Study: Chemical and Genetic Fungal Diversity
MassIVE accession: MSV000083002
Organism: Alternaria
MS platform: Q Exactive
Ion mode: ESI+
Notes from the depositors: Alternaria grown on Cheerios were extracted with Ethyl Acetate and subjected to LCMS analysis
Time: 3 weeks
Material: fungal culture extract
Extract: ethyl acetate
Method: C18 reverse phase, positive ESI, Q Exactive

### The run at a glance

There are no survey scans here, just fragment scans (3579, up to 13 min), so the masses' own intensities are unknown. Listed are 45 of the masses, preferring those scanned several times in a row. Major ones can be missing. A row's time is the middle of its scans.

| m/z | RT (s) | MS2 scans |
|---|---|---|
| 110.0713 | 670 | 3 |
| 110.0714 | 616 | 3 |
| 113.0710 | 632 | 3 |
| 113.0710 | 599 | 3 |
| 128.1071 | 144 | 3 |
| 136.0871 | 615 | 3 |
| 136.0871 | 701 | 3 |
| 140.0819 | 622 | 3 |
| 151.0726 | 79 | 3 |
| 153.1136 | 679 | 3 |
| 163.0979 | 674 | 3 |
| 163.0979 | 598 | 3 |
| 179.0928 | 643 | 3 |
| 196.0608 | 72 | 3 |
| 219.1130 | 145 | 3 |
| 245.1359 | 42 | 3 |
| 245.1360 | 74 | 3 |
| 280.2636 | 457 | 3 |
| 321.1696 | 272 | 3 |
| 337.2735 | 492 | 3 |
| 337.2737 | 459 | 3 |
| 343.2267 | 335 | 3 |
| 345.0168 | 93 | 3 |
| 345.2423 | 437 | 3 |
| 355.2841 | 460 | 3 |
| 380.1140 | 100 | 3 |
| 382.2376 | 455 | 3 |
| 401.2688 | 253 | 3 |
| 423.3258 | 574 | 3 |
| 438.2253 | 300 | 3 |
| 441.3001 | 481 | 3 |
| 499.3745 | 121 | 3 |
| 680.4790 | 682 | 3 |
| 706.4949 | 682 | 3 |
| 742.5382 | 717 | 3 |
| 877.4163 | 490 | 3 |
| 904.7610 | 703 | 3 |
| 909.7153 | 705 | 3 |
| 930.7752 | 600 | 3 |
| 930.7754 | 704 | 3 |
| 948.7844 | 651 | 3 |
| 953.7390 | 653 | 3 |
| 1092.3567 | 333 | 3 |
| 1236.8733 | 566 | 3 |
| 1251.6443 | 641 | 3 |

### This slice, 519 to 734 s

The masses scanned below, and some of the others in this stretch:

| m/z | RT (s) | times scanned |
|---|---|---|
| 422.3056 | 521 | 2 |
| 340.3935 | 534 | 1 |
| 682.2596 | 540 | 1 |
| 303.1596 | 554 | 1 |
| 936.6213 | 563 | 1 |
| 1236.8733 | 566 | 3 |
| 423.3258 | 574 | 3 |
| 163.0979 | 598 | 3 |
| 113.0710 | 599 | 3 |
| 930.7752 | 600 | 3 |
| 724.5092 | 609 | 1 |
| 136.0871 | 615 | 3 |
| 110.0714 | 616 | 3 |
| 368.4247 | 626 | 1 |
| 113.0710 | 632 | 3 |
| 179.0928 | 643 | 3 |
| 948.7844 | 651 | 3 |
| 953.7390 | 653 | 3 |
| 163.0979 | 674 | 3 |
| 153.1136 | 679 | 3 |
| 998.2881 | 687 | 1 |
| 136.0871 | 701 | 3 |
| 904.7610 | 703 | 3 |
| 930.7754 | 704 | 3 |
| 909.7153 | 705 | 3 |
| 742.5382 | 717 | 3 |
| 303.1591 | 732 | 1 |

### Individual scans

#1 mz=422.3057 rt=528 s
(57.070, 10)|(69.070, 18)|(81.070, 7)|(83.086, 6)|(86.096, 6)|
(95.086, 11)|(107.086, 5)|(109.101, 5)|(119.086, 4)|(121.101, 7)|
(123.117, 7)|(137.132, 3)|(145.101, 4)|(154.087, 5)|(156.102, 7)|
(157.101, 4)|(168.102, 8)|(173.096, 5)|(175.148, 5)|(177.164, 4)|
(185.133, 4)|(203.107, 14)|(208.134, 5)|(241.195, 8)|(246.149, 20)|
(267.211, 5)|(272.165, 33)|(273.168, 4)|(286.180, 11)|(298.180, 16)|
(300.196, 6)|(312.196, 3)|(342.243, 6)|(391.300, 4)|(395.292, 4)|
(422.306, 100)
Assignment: Ion formula probably C28H40NO2+. A better scan would help confirm this.
Annotated peaks: 422.306: C28H40NO2+ precursor; 342.243: C22H32NO2+ (C6H8 lost); 312.196: C20H26NO2+; 300.196: C19H26NO2+; 298.180: C19H24NO2+; 286.180: C18H24NO2+; 272.165: C17H22NO2+; 267.211: C20H27+; 246.149: C15H20NO2+; 241.195: C18H25+; 208.134: C12H18NO2+; 203.107: C13H15O2+; 185.133: C14H17+; 177.164: C13H21+; 175.148: C13H19+; 173.096: C12H13O+; 168.102: C9H14NO2+; 157.101: C12H13+; 156.102: C8H14NO2+; 154.087: C8H12NO2+; 145.101: C11H13+; 137.132: C10H17+; 123.117: C9H15+; 121.101: C9H13+; 119.086: C9H11+; 109.101: C8H13+; 107.086: C8H11+; 95.086: C7H11+; 86.096: C5H12N+; 83.086: C6H11+; 81.070: C6H9+; 69.070: C5H9+; 57.070: C4H9+

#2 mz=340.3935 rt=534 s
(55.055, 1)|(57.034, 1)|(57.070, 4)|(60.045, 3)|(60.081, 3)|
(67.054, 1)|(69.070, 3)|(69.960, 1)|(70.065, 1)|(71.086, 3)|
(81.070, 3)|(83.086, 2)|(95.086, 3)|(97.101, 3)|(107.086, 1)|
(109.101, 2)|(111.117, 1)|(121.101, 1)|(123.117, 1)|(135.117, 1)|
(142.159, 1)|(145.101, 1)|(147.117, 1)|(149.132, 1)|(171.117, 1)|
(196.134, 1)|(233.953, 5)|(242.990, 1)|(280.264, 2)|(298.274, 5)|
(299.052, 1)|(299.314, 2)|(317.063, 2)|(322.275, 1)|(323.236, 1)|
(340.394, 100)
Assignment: Small ions: 142.159 C9H20N+, 135.117 C10H15+, 123.117 C9H15+, 121.101 C9H13+, 111.117 C8H15+, 109.101 C8H13+, 107.086 C8H11+, 97.101 C7H13+, 95.086 C7H11+, 83.086 C6H11+, 81.070 C6H9+, 71.086 C5H11+, 70.065 C4H8N+, 69.070 C5H9+, 67.054 C5H7+, 60.081 C3H10N+, 60.045 C2H6NO+, 57.070 C4H9+, 57.034 C3H5O+, 55.055 C4H7+. Possible markers: 70.065 (proline immonium). No confident formula. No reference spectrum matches.

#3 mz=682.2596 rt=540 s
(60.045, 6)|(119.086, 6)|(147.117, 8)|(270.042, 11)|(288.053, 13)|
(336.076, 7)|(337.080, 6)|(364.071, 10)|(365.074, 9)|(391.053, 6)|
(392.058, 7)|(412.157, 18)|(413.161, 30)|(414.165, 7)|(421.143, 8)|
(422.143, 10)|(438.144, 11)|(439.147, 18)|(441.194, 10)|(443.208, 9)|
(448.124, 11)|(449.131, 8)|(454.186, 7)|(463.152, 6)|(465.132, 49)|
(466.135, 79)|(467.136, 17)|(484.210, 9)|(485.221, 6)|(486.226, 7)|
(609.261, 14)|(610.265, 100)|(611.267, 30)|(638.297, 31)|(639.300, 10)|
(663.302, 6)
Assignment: Small ions: 147.117 C11H15+, 119.086 C9H11+, 60.045 C2H6NO+. No confident formula. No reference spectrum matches.

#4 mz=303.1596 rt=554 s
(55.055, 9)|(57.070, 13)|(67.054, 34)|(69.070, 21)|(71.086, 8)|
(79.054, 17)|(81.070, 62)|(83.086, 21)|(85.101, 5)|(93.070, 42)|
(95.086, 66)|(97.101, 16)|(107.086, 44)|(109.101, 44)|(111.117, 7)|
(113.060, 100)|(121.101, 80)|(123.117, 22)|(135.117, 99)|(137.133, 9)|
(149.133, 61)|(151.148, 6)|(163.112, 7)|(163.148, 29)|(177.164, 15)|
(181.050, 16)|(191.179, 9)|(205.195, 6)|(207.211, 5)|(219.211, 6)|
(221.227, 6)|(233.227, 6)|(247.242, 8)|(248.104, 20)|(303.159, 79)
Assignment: Likely formula C18H22O4 ([M+H]+, ion C18H23O4+).
Annotated peaks: 303.159: C18H23O4+ precursor; 248.104: C14H16O4+•; 181.050: C9H9O4+; 163.148: C12H19+; 163.112: C11H15O+; 151.148: C11H19+; 149.133: C11H17+; 137.133: C10H17+; 135.117: C10H15+; 123.117: C9H15+; 121.101: C9H13+; 113.060: C6H9O2+; 111.117: C8H15+; 109.101: C8H13+; 107.086: C8H11+; 97.101: C7H13+; 95.086: C7H11+; 93.070: C7H9+; 85.101: C6H13+; 83.086: C6H11+; 81.070: C6H9+; 79.054: C6H7+; 71.086: C5H11+; 69.070: C5H9+; 67.054: C5H7+; 57.070: C4H9+; 55.055: C4H7+
Candidates for C18H22O4 [M+H]+, with the chance of each: prosolanapyrone III, CC=CC=CCCCCC=Cc1cc(OC)c(C=O)c(=O)o1 (0.14); Solanapyrone A, COc1cc(C2C(C)C=CC3CCCCC32)oc(=O)c1C=O (0.08); none of these (0.78)

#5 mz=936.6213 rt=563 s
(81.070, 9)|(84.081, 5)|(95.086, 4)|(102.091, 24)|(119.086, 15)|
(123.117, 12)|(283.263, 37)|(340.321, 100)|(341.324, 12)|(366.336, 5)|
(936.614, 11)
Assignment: Small ions: 123.117 C9H15+, 119.086 C9H11+, 102.091 C5H12NO+, 81.070 C6H9+. No confident formula. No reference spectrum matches.

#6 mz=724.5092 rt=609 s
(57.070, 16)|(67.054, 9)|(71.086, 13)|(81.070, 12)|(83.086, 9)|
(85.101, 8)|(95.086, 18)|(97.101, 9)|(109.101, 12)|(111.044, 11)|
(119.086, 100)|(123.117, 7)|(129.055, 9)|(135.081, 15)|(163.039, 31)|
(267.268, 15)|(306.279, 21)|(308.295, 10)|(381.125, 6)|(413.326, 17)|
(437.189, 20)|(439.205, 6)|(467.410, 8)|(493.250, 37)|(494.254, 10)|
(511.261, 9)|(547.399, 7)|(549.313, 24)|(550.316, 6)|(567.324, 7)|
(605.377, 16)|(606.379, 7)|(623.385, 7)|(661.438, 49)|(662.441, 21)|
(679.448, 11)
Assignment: Small ions: 135.081 C9H11O+, 129.055 C6H9O3+, 123.117 C9H15+, 119.086 C9H11+, 111.044 C6H7O2+, 109.101 C8H13+, 97.101 C7H13+, 95.086 C7H11+, 85.101 C6H13+, 83.086 C6H11+, 81.070 C6H9+, 71.086 C5H11+, 67.054 C5H7+, 57.070 C4H9+. No confident formula. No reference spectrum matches.

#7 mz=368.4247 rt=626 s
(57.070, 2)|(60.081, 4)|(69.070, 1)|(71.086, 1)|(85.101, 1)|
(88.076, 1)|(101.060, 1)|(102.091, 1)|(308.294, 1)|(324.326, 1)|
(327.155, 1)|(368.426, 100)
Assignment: [M]+ of C25H54N; probably docosyl(trimethyl)azanium, CCCCCCCCCCCCCCCCCCCCCC[N+](C)(C)C or a near isomer. Class: Organonitrogen compounds.
Annotated peaks: 368.426: C25H54N+ precursor; 85.101: C6H13+; 71.086: C5H11+; 69.070: C5H9+; 60.081: C3H10N+; 57.070: C4H9+

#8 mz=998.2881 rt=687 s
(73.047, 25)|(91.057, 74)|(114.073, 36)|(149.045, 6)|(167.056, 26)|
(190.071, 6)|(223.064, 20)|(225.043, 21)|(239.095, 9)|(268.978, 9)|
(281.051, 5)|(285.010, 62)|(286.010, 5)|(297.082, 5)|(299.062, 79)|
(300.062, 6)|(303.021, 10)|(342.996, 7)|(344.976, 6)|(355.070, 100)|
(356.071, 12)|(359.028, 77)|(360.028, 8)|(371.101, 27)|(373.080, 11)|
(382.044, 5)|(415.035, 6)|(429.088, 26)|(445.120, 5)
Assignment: Likely siloxane background ion.

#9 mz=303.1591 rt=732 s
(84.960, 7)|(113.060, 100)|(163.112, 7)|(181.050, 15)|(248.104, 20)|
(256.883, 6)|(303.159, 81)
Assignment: Likely formula C18H22O4 ([M+H]+, ion C18H23O4+).
Annotated peaks: 303.159: C18H23O4+ precursor; 248.104: C14H16O4+•; 181.050: C9H9O4+; 163.112: C11H15O+; 113.060: C6H9O2+
Candidates for C18H22O4 [M+H]+, with the chance of each: Solanapyrone A, COc1cc(C2C(C)C=CC3CCCCC32)oc(=O)c1C=O (0.15); prosolanapyrone III, CC=CC=CCCCCC=Cc1cc(OC)c(C=O)c(=O)o1 (0.10); C=C1CCC(=C(C)C)CC1CC1=C(O)C(=O)C(OC)=CC1=O (0.04); none of these (0.71)

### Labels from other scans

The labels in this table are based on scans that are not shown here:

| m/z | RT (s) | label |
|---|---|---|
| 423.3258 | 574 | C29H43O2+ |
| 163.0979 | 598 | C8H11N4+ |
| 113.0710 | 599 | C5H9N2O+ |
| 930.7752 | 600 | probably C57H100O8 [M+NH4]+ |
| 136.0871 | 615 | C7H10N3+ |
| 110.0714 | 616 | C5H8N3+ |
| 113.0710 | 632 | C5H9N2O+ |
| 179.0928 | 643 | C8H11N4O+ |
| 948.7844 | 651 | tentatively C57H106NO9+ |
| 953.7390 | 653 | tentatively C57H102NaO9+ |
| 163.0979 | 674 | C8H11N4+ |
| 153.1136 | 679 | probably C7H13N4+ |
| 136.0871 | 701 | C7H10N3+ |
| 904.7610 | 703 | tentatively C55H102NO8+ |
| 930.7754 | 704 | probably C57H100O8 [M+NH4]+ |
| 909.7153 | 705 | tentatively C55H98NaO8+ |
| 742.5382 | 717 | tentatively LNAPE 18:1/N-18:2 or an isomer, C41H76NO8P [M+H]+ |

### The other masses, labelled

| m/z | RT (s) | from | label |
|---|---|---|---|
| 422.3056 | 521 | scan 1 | tentatively C28H40NO2+ |
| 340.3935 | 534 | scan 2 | unassigned |
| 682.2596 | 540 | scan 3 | unassigned |
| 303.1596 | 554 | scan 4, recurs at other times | probably C18H22O4 [M+H]+ (perhaps background, or a peak's tail) |
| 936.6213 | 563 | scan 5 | unassigned |
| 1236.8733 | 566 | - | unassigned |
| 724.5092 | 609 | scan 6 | unassigned |
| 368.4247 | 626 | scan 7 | likely docosyl(trimethyl)azanium or an isomer, C25H54N [M]+, usually a lab contaminant |
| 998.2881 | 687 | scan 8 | probably a siloxane background ion |
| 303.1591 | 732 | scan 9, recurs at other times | probably C18H22O4 [M+H]+ (perhaps background, or a peak's tail) |